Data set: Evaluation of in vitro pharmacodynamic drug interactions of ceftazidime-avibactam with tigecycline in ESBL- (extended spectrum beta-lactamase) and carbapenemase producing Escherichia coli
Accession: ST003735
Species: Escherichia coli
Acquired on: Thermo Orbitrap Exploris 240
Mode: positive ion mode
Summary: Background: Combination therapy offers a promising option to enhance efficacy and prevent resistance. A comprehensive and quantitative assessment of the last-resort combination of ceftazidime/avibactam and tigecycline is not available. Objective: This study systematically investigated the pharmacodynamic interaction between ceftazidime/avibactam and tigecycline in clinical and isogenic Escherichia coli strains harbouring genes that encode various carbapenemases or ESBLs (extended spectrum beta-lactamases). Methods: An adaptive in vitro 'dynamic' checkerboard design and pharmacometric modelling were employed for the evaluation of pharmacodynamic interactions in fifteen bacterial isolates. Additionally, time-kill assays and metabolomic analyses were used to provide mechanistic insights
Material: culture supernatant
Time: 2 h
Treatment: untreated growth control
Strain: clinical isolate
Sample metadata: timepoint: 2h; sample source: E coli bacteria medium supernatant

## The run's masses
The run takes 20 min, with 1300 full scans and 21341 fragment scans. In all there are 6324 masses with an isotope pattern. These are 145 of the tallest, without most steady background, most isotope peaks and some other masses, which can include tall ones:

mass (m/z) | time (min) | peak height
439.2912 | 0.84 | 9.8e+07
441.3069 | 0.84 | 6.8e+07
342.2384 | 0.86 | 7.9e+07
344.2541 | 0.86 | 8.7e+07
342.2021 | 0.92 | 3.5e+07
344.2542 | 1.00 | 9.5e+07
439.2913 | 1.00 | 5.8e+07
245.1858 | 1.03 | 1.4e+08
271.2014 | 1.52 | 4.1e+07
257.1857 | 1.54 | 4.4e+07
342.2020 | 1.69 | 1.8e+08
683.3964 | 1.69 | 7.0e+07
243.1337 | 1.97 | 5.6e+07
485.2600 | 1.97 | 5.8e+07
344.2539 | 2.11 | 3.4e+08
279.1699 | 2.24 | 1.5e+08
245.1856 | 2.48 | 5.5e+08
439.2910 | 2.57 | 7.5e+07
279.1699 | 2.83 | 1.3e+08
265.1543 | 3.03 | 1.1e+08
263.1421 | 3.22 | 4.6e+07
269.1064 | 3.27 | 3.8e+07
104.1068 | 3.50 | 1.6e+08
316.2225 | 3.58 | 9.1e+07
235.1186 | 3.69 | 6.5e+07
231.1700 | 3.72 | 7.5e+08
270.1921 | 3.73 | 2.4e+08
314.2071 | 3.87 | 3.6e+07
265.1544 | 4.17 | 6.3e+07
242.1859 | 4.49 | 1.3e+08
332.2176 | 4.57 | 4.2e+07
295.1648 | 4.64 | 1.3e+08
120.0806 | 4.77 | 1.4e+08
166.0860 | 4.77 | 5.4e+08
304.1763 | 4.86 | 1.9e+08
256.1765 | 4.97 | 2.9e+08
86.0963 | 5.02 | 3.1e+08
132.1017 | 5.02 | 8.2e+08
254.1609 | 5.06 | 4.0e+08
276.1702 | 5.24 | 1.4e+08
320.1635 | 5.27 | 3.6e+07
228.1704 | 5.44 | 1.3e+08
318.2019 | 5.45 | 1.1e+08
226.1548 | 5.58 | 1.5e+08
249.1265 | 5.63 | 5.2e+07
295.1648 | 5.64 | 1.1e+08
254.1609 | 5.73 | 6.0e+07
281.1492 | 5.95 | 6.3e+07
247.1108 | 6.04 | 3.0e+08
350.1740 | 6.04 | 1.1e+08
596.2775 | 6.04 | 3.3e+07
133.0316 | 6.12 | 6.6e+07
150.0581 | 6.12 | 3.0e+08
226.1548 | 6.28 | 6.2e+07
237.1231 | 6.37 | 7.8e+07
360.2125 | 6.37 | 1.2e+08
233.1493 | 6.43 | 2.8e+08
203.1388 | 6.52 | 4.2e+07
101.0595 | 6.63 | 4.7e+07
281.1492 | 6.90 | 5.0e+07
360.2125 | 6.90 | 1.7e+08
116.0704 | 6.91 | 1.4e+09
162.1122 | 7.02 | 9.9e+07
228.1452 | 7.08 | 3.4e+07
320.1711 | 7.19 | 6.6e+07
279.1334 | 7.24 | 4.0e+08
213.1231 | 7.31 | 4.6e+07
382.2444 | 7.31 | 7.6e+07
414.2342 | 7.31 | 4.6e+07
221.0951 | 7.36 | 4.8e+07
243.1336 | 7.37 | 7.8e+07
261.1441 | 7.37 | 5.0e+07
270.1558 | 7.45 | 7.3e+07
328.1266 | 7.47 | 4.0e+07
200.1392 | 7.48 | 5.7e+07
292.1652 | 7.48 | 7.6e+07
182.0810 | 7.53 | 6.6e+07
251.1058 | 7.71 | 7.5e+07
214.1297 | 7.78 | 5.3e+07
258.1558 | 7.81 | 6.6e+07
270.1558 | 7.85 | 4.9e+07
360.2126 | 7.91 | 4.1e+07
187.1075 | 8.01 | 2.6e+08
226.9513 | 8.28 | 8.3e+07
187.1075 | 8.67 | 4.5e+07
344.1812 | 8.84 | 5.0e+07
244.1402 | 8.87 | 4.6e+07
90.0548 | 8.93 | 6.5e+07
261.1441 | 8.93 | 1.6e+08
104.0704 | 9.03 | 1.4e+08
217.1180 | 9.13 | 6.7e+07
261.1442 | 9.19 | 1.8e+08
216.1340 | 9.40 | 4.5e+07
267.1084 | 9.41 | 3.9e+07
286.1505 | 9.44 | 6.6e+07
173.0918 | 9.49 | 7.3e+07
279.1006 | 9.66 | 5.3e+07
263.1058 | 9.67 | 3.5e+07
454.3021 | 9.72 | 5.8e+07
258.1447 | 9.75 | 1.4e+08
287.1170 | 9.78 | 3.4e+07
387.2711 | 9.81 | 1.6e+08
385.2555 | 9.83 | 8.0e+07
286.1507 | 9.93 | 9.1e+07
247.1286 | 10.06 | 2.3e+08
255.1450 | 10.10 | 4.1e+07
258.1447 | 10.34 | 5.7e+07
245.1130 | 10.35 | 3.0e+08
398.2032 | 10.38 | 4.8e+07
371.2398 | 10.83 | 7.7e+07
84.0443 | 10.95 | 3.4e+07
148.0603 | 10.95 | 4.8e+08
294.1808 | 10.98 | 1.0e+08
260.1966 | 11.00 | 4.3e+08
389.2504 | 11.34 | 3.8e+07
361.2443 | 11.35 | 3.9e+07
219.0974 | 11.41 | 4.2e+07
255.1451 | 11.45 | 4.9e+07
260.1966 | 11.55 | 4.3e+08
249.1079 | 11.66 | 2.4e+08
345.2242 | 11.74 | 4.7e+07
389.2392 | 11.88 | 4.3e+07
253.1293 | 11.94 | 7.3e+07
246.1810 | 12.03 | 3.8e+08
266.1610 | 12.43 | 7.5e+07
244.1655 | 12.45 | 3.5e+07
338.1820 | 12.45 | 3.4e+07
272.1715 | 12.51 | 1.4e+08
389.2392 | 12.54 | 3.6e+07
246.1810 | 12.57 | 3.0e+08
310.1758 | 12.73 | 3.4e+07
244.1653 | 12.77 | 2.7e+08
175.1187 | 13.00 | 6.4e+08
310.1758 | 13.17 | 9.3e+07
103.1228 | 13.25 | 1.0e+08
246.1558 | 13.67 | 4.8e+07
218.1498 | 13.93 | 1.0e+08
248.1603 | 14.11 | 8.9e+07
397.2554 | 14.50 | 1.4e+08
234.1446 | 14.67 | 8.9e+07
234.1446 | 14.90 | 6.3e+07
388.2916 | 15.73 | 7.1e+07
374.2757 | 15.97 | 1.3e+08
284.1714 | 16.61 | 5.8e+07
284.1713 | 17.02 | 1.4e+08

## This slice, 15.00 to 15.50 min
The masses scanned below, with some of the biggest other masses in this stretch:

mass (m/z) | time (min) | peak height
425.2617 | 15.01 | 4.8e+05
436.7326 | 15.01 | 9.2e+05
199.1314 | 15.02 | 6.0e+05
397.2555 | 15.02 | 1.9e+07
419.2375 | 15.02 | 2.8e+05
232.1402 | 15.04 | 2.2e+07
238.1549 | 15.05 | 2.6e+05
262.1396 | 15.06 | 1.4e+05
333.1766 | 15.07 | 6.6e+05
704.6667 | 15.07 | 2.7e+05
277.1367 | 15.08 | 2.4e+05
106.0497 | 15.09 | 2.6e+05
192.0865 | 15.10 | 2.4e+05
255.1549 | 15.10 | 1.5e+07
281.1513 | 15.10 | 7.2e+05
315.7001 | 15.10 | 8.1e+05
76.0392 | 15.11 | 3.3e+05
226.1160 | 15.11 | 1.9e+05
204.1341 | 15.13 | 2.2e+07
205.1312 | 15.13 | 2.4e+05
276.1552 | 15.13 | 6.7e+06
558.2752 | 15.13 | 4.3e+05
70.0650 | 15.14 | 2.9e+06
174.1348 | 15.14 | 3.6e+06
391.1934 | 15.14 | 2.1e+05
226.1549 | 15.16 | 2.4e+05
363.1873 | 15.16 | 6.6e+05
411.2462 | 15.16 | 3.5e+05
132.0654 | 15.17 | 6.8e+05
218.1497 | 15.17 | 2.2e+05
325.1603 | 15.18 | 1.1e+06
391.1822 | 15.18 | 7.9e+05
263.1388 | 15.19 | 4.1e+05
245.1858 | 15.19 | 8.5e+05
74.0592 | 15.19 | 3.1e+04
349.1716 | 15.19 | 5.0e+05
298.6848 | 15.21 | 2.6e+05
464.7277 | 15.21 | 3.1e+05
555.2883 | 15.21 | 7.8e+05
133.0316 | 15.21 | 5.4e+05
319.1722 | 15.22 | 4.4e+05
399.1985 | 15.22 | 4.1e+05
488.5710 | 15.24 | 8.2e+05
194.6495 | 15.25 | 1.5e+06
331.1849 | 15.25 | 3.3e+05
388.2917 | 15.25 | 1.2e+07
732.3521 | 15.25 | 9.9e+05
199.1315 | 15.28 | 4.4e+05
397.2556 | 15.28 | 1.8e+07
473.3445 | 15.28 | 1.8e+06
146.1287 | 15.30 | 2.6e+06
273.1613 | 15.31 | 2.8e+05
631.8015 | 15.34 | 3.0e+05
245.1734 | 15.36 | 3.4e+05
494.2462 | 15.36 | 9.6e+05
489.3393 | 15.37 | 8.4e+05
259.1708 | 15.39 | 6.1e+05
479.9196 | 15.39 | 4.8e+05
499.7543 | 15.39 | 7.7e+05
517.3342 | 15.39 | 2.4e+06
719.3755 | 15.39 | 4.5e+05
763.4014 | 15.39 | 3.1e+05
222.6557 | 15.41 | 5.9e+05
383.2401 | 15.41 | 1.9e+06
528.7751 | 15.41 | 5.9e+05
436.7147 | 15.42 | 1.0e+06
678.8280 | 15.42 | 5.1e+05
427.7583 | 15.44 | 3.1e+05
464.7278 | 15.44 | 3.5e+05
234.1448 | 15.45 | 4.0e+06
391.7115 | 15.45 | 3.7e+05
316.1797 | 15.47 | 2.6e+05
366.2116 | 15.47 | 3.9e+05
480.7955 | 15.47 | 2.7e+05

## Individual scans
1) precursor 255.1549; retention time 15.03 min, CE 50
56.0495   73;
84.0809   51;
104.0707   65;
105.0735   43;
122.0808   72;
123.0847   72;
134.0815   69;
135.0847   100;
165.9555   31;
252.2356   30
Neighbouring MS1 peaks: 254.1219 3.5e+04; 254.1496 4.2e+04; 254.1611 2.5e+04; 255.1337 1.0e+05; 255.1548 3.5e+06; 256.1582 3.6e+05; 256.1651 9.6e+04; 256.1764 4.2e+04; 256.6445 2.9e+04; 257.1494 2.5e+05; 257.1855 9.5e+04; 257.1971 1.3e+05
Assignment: Ion C9H23N2O6+, likely [M+H]+ of C9H22N2O6; structure open. This scan alone may not settle the call. Confidence 0.91.
Peaks: 56.0495: C3H6N+; 84.0809: C5H10N+; 104.0707: C4H10NO2+; 122.0808: C4H12NO3+; 134.0815: C5H12NO3+
Candidates for C9H22N2O6 [M+H]+, with the chance of each: OCC(CO)(CO)NCNC(CO)(CO)CO (in silico): 19%; none of these: 81%

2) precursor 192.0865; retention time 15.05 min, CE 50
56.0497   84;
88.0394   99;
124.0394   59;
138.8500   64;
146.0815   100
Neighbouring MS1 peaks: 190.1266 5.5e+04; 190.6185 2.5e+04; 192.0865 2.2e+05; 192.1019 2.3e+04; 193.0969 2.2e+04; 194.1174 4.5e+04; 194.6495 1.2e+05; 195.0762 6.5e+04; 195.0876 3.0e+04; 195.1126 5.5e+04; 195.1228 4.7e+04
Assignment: Ion C7H14NO5+, likely [M+H]+ of C7H13NO5; structure open. Confidence 0.78. Class: Carboxylic acids and derivatives.
Peaks: 56.0497: C3H6N+; 88.0394: C3H6NO2+; 124.0394: C6H6NO2+; 146.0815: C6H12NO3+ (CH2O2 lost)

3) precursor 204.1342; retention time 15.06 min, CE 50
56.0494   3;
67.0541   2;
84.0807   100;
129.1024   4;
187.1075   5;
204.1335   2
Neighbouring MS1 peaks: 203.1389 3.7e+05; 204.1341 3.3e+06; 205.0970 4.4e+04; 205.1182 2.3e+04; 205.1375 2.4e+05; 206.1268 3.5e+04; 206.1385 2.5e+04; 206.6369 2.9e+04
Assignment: [M+H]+ of C8H17N3O3; a weak lead is lysylglycine, NCCCCC(N)C(=O)NCC(=O)O or something close to it. Confidence 0.67.
Peaks: 84.0807: C5H10N+; 187.1075: C8H15N2O3+ (NH3 lost); 204.1335: C8H18N3O3+ (precursor)

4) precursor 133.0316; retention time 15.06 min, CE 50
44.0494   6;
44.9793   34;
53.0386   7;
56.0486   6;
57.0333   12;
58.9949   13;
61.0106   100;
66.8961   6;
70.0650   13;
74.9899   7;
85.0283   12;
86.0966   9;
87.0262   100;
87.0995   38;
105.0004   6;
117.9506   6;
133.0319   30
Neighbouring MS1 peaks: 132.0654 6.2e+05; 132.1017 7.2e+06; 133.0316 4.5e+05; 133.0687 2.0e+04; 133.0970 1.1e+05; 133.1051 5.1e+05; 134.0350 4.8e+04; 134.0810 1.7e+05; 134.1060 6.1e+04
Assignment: Mass differences fit CH2O2 to 87.0262. Low-mass fragments fit 85.0283 C4H5O2+, 57.0333 C3H5O+, 53.0386 C4H5+. The spectrum may be mixed.

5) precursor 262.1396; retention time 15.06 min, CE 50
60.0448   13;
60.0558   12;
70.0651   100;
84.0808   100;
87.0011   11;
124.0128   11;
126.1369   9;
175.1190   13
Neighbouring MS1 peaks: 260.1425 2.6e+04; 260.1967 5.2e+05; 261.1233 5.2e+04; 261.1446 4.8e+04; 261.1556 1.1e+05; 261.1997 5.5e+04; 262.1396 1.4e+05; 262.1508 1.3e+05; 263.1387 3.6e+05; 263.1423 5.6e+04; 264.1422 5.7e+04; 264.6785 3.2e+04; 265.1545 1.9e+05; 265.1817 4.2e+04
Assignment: Low-mass fragments fit 84.0808 C5H10N+, 70.0651 C4H8N+, 60.0448 C2H6NO+.

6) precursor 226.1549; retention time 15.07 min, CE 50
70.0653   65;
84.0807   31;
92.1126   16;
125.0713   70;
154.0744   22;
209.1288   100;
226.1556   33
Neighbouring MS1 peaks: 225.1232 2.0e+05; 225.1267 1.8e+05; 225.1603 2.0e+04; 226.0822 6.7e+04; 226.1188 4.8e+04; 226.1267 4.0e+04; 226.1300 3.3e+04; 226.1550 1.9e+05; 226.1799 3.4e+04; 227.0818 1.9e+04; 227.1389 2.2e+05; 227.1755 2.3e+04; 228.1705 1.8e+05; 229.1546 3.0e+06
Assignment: Ion C11H20N3O2+, likely [M+H]+ of C11H19N3O2; structure open. Confidence 0.82. The spectrum may be mixed.
Peaks: 70.0653: C4H8N+; 84.0807: C5H10N+; 125.0713: C6H9N2O+; 154.0744: C7H10N2O2+•; 209.1288: C11H17N2O2+ (NH3 lost); 226.1556: C11H20N3O2+ (precursor)

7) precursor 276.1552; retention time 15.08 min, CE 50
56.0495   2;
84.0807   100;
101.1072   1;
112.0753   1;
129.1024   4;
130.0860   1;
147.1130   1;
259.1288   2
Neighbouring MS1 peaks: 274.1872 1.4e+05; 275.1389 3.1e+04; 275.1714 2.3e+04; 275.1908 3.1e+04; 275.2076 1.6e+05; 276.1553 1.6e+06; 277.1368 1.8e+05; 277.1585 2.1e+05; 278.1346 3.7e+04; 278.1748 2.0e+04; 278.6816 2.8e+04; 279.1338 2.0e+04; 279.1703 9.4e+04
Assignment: [M+H]+ of C11H21N3O5; a weak lead is lysylglutamic acid, NCCCCC(N)C(=O)NC(CCC(=O)O)C(=O)O or something close to it. Confidence 0.54.
Peaks: 84.0807: C5H10N+; 129.1024: C6H13N2O+

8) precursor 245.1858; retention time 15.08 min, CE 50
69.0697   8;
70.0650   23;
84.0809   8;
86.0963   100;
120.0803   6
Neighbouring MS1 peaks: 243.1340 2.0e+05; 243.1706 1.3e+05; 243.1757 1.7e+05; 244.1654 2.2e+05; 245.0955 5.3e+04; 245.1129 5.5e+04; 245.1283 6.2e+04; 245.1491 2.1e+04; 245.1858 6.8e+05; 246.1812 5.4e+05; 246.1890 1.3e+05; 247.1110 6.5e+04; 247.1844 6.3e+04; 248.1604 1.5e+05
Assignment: [M+H]+ of C12H24N2O3; a weak lead is H-Leu-Ile-OH, CCC(C)C(NC(=O)C(N)CC(C)C)C(=O)O or something close to it. Confidence 0.57. Class: Carboxylic acids and derivatives.
Peaks: 69.0697: C5H9+; 70.0650: C4H8N+; 84.0809: C5H10N+; 86.0963: C5H12N+; 120.0803: C8H10N+

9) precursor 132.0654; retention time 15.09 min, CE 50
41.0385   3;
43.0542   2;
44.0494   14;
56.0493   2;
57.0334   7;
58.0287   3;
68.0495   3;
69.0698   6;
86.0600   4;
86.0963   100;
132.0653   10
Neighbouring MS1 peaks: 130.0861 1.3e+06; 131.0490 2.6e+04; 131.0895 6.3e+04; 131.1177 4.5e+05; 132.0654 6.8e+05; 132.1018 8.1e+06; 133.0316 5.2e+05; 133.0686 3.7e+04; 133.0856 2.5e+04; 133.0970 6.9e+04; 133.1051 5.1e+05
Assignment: Composition C5H10NO3+; not identified further. Much of the strong signal is not assigned to this ion. The spectrum may be mixed.

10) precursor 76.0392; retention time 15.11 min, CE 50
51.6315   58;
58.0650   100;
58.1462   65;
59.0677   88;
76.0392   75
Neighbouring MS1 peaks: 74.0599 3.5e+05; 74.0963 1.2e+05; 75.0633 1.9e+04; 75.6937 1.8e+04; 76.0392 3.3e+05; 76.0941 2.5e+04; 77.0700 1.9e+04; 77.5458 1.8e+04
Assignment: Best ion formula, uncertain: C2H6NO2+. Much of the strong signal is not assigned to this ion.

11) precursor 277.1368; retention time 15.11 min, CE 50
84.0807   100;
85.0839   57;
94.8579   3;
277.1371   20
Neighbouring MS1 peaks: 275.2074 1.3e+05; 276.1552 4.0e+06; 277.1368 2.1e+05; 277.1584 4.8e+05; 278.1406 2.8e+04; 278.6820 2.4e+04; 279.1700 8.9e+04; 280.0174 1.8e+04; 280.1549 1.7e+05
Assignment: Comes out with scan 1, and together they fit one molecule, C9H22N2O6, as [M+H]+ there and [M+Na]+ here. So this ion is probably C9H22N2NaO6+.
Peaks: 84.0807: C5H10N+; 277.1371: C9H22N2NaO6+ (precursor)

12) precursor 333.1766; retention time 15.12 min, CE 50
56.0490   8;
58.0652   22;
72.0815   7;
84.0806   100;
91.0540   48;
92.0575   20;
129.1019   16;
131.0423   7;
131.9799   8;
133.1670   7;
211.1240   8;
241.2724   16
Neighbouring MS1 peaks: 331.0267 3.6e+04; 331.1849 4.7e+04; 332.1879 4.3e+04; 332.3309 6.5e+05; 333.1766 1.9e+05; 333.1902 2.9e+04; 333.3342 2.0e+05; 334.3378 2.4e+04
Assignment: Ion C13H25N4O6+, likely [M+H]+ of C13H24N4O6; structure open. Confidence 0.82. The spectrum may be mixed.
Peaks: 56.0490: C3H6N+; 58.0652: C3H8N+; 72.0815: C4H10N+; 84.0806: C5H10N+; 91.0540: C7H7+; 129.1019: C6H13N2O+

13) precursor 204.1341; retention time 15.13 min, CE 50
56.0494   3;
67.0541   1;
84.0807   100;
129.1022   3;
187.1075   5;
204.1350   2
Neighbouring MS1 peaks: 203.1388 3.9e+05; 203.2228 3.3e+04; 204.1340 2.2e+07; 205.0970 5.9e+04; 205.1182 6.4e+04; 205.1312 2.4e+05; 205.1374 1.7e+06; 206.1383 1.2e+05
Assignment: [M+H]+ of C8H17N3O3; a weak lead is lysylglycine, NCCCCC(N)C(=O)NCC(=O)O or something close to it. Confidence 0.67.
Peaks: 84.0807: C5H10N+; 187.1075: C8H15N2O3+ (NH3 lost); 204.1350: C8H18N3O3+ (precursor)

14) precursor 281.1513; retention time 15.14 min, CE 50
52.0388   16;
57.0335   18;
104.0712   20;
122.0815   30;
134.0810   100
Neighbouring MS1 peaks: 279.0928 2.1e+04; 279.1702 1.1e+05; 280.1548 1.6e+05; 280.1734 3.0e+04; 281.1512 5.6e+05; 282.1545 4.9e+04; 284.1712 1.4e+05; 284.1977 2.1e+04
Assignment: Low-mass fragments fit 134.0810 C5H12NO3+, 122.0815 C4H12NO3+, 57.0335 C3H5O+.

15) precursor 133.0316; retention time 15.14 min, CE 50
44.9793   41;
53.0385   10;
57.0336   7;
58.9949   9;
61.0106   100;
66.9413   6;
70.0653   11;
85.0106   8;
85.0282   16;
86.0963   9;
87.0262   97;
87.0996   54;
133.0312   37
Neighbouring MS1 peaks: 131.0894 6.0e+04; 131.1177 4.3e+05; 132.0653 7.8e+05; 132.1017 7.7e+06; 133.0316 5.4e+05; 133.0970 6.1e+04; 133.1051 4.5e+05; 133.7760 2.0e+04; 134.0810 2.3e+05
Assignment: Mass differences fit CH2O2 to 87.0262, CH4S to 85.0282. Low-mass fragments fit 85.0282 C4H5O2+, 57.0336 C3H5O+, 53.0385 C4H5+.

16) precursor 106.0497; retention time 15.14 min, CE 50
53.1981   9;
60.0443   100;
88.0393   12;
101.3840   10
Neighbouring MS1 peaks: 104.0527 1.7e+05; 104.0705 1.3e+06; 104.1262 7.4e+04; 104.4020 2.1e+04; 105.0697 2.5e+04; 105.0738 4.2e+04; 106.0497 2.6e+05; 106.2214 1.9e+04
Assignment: Ion C3H8NO3+, likely [M+H]+ of C3H7NO3; structure open. Confidence 1.00.
Peaks: 60.0443: C2H6NO+ (CH2O2 lost); 88.0393: C3H6NO2+ (H2O lost)
Candidates for C3H7NO3 [M+H]+, with the chance of each: SERINE, NC(CO)C(=O)O: 46%; none of these: 54%

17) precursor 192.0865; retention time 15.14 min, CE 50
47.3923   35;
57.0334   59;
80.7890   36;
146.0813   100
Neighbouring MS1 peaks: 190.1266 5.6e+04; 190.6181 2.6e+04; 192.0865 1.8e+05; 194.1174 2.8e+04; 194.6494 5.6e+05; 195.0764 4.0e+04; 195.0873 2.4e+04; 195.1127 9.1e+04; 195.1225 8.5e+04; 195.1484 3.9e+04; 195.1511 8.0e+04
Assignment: Composition C7H14NO5+; not identified further. Confidence 0.99.
Peaks: 57.0334: C3H5O+; 146.0813: C6H12NO3+ (CH2O2 lost)

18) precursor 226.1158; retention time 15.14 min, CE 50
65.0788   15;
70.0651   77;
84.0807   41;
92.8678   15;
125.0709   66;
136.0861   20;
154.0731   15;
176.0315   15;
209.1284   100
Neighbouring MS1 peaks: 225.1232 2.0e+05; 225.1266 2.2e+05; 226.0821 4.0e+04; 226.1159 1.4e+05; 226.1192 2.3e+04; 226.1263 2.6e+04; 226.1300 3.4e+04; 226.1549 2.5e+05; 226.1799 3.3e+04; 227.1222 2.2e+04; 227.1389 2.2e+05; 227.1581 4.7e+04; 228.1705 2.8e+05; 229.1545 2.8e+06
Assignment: Elutes with scan 3, and the two masses fit one molecule, C8H17N3O3, as [M+H]+ there and [M+Na]+ here. The ion is then C8H17N3NaO3+.
Peaks: 70.0651: C4H8N+; 84.0807: C5H10N+; 125.0709: C6H9N2O+; 136.0861: C7H10N3+; 154.0731: C7H10N2O2+•

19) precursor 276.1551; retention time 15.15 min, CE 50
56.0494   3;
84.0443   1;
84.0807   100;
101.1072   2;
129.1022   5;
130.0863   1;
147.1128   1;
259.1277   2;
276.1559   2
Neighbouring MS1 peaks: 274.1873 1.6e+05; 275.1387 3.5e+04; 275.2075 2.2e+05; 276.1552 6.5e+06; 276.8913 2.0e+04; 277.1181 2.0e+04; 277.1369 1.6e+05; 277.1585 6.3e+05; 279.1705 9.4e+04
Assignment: [M+H]+ of C11H21N3O5; a weak lead is lysylglutamic acid, NCCCCC(N)C(=O)NC(CCC(=O)O)C(=O)O or something close to it. Confidence 0.54.
Peaks: 84.0807: C5H10N+; 129.1022: C6H13N2O+; 276.1559: C11H22N3O5+ (precursor)

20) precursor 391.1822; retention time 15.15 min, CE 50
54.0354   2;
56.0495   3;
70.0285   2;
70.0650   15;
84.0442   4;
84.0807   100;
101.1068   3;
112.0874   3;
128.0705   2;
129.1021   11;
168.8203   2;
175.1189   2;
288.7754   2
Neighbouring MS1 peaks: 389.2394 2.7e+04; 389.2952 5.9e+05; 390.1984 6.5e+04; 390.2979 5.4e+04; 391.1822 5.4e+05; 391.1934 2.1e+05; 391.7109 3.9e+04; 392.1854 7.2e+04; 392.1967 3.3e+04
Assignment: Ion C15H27N4O8+, likely [M+H]+ of C15H26N4O8; structure open. Confidence 0.97.
Peaks: 70.0650: C4H8N+; 84.0807: C5H10N+; 129.1021: C6H13N2O+
Candidates for C15H26N4O8 [M+H]+, with the chance of each: Lys-Asp-Glu, NCCCCC(N)C(=O)NC(CC(=O)O)C(=O)NC(CCC(=O)O)C(=O)O: 14%; Lys-Glu-Asp, NCCCCC(N)C(=O)NC(CCC(=O)O)C(=O)NC(CC(=O)O)C(=O)O: 6%; none of these: 80%

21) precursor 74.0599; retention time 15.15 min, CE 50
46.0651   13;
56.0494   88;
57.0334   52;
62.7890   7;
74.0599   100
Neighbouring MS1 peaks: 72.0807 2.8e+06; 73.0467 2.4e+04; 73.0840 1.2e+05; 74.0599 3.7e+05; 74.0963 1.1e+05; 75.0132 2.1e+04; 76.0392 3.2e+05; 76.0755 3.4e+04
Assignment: Ion C3H8NO+, likely [M+H]+ of C3H7NO; structure open. Confidence 0.89.
Peaks: 46.0651: C2H8N+ (CO lost); 56.0494: C3H6N+ (H2O lost); 57.0334: C3H5O+ (NH3 lost); 74.0599: C3H8NO+ (precursor)
Candidates for C3H7NO [M+H]+, with the chance of each: Aminoacetone, CC(=O)CN: 39%; Propanamide, CCC(N)=O: 9%; 2-aminoprop-2-en-1-ol, C=C(N)CO: 3%; none of these: 49%

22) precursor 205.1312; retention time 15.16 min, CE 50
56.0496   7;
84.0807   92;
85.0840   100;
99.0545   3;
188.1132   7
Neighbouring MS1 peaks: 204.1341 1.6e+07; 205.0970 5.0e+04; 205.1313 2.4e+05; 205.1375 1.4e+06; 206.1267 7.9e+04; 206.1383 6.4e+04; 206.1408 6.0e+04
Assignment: Low-mass fragments fit 84.0807 C5H10N+, 56.0496 C3H6N+. The spectrum may be mixed.

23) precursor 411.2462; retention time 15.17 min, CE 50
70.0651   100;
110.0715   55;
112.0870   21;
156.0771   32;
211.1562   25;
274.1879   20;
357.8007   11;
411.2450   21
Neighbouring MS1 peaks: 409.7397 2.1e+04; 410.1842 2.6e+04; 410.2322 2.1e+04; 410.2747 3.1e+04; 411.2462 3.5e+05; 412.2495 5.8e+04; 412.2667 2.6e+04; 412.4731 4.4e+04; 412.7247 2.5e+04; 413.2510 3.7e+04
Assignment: [M+H]+ of C17H30N8O4; a weak lead is CC(C)C(NC(=O)C(N)CCCN=C(N)N)C(=O)NC(Cc1cnc[nH]1)C(=O)O or something close to it. Confidence 0.67.
Peaks: 70.0651: C4H8N+; 110.0715: C5H8N3+; 112.0870: C5H10N3+; 156.0771: C6H10N3O2+; 274.1879: C11H24N5O3+; 411.2450: C17H31N8O4+ (precursor)

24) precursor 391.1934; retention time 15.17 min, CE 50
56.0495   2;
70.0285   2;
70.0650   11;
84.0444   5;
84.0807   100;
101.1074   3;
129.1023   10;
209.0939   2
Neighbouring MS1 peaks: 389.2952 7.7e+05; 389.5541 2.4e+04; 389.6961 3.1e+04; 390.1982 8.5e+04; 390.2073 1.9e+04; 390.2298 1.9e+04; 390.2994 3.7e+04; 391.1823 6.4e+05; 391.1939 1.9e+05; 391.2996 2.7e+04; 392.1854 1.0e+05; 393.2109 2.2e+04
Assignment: Best ion formula, uncertain: C14H27N6O7+. Confidence 0.50. The spectrum may be mixed.
Peaks: 70.0650: C4H8N+; 84.0444: C4H6NO+; 84.0807: C5H10N+; 129.1023: C6H13N2O+

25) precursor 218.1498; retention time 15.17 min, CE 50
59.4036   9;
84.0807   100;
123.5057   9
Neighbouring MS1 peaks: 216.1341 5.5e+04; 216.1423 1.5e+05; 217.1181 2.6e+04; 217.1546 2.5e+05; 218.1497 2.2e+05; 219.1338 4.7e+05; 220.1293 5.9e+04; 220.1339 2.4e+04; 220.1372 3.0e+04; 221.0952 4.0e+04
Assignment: Composition C9H20N3O3+; not identified further. This scan alone may not settle the call. Confidence 0.97.
Peaks: 84.0807: C5H10N+

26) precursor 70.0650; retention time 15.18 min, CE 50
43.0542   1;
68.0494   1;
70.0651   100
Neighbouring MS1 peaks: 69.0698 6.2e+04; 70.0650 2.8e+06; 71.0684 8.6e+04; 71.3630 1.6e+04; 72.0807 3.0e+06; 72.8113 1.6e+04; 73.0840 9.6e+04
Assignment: Composition C4H8N+; not identified further.

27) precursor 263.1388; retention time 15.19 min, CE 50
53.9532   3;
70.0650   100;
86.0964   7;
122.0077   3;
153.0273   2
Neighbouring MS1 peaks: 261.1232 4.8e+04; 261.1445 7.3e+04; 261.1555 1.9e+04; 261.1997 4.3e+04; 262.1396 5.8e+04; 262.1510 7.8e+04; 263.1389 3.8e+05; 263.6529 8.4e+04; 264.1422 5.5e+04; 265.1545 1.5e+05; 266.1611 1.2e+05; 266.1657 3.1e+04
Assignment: Ion C14H19N2O3+, likely [M+H]+ of C14H18N2O3; structure open. Confidence 0.82.
Peaks: 70.0650: C4H8N+; 86.0964: C5H12N+

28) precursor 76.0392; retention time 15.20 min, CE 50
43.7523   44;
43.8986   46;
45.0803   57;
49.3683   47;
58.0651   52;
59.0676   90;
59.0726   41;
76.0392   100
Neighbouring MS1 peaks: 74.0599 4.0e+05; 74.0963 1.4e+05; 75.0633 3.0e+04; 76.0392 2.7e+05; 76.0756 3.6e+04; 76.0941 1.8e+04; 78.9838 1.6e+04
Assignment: Best ion formula, uncertain: C2H6NO2+. This scan alone may not settle the call. Much of the strong signal is not assigned to this ion.

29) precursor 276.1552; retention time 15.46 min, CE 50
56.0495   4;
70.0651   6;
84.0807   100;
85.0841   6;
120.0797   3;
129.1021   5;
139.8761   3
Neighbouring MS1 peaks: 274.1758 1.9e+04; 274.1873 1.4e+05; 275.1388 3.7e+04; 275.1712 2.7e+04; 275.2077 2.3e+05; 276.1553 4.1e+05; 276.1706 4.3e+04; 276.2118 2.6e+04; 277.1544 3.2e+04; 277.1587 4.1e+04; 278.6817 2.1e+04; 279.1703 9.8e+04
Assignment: [M+H]+ of C11H21N3O5; a weak lead is lysylglutamic acid, NCCCCC(N)C(=O)NC(CCC(=O)O)C(=O)O or something close to it. Confidence 0.53.
Peaks: 70.0651: C4H8N+; 84.0807: C5H10N+; 129.1021: C6H13N2O+

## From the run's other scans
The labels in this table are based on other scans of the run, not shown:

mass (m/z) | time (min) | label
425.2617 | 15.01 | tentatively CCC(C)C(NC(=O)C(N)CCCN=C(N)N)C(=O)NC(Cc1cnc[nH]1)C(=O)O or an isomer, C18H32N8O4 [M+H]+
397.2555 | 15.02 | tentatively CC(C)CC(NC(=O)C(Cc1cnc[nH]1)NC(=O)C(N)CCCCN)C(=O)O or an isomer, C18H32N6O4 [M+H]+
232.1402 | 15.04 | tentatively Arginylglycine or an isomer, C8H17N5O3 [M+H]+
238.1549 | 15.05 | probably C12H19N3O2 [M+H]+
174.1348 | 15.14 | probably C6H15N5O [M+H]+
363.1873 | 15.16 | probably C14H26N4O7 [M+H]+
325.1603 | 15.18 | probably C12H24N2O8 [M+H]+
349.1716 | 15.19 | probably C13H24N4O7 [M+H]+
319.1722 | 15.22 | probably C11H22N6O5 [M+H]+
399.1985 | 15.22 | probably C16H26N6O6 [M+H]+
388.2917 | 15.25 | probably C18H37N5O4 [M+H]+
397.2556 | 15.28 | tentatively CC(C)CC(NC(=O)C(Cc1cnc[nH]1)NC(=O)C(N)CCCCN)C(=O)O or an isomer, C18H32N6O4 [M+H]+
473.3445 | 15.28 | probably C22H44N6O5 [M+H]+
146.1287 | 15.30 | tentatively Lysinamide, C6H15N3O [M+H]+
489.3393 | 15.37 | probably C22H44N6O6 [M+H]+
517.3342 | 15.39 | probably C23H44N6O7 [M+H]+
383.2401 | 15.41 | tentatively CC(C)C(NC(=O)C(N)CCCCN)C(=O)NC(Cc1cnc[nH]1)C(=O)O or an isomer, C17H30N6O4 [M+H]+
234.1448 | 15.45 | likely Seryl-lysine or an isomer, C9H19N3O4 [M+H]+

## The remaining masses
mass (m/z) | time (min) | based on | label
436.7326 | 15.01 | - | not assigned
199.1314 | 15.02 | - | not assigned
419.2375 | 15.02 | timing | probably [M+Na]+ of the molecule that gives 397.2555 (C18H32N6O4)
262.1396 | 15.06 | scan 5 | not assigned
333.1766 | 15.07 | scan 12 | probably C13H24N4O6 [M+H]+ (the spectrum may be mixed)
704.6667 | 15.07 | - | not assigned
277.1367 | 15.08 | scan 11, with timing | probably [M+Na]+ of the molecule that gives 255.1549 (C9H22N2O6)
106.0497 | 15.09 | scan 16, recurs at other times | probably C3H7NO3 [M+H]+ (perhaps background, or a peak's tail)
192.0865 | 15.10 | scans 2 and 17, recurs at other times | probably C7H13NO5 [M+H]+ (perhaps background, or a peak's tail)
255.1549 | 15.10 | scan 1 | probably C9H22N2O6 [M+H]+
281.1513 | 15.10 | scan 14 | not assigned
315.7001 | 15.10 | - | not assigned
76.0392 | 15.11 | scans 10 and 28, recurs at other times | tentatively C2H6NO2+ (the spectrum may be mixed) (perhaps background, or a peak's tail)
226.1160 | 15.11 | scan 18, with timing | probably [M+Na]+ of the molecule that gives 204.1341 (tentatively lysylglycine or an isomer)
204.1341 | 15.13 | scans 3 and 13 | tentatively lysylglycine or an isomer, C8H17N3O3 [M+H]+
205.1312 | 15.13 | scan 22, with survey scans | probably an isotope peak of 204.1341
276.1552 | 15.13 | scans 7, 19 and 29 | tentatively lysylglutamic acid or an isomer, C11H21N3O5 [M+H]+
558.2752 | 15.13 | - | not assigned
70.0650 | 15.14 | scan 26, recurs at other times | probably C4H8N+ (perhaps background, or a peak's tail)
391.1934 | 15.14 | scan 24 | tentatively C14H27N6O7+ (the spectrum may be mixed)
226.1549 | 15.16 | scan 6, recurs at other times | probably C11H19N3O2 [M+H]+ (the spectrum may be mixed) (perhaps background, or a peak's tail)
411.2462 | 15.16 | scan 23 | tentatively CC(C)C(NC(=O)C(N)CCCN=C(N)N)C(=O)NC(Cc1cnc[nH]1)C(=O)O or an isomer, C17H30N8O4 [M+H]+
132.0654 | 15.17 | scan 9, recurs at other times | probably C5H10NO3+ (the spectrum may be mixed) (perhaps background, or a peak's tail)
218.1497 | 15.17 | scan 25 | probably C9H20N3O3+
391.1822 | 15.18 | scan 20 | probably C15H26N4O8 [M+H]+
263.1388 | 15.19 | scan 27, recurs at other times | probably C14H18N2O3 [M+H]+ (perhaps background, or a peak's tail)
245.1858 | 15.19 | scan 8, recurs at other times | tentatively H-Leu-Ile-OH or an isomer, C12H24N2O3 [M+H]+ (perhaps background, or a peak's tail)
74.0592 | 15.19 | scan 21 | probably C3H7NO [M+H]+
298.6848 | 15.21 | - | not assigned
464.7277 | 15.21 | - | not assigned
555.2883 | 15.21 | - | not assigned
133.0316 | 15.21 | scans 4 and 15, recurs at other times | not assigned (perhaps background, or a peak's tail)
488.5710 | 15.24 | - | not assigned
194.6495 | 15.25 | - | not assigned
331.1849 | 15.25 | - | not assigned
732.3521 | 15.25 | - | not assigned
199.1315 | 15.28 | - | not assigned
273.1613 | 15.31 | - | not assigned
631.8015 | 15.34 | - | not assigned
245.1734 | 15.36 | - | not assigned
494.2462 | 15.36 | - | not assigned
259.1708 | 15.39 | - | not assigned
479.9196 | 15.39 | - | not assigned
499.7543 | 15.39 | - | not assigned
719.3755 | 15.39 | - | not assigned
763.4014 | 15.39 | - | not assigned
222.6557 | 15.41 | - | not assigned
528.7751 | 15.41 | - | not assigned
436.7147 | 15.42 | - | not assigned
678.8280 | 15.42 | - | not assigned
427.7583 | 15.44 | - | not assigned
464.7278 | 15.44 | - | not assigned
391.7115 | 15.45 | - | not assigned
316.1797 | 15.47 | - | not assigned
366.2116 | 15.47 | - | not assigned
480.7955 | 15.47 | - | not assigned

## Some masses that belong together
- At 15.02 min, 2 masses probably come from one molecule, tentatively CC(C)CC(NC(=O)C(Cc1cnc[nH]1)NC(=O)C(N)CCCCN)C(=O)O or an isomer (C18H32N6O4): 397.2555 [M+H]+ and 419.2375 [M+Na]+.
- At 15.10 min, 2 masses probably come from one molecule, C9H22N2O6: 255.1549 [M+H]+ and 277.1367 [M+Na]+.
- At 15.13 min, 2 masses probably come from one molecule, tentatively lysylglycine or an isomer (C8H17N3O3): 204.1341 [M+H]+ and 226.1160 [M+Na]+.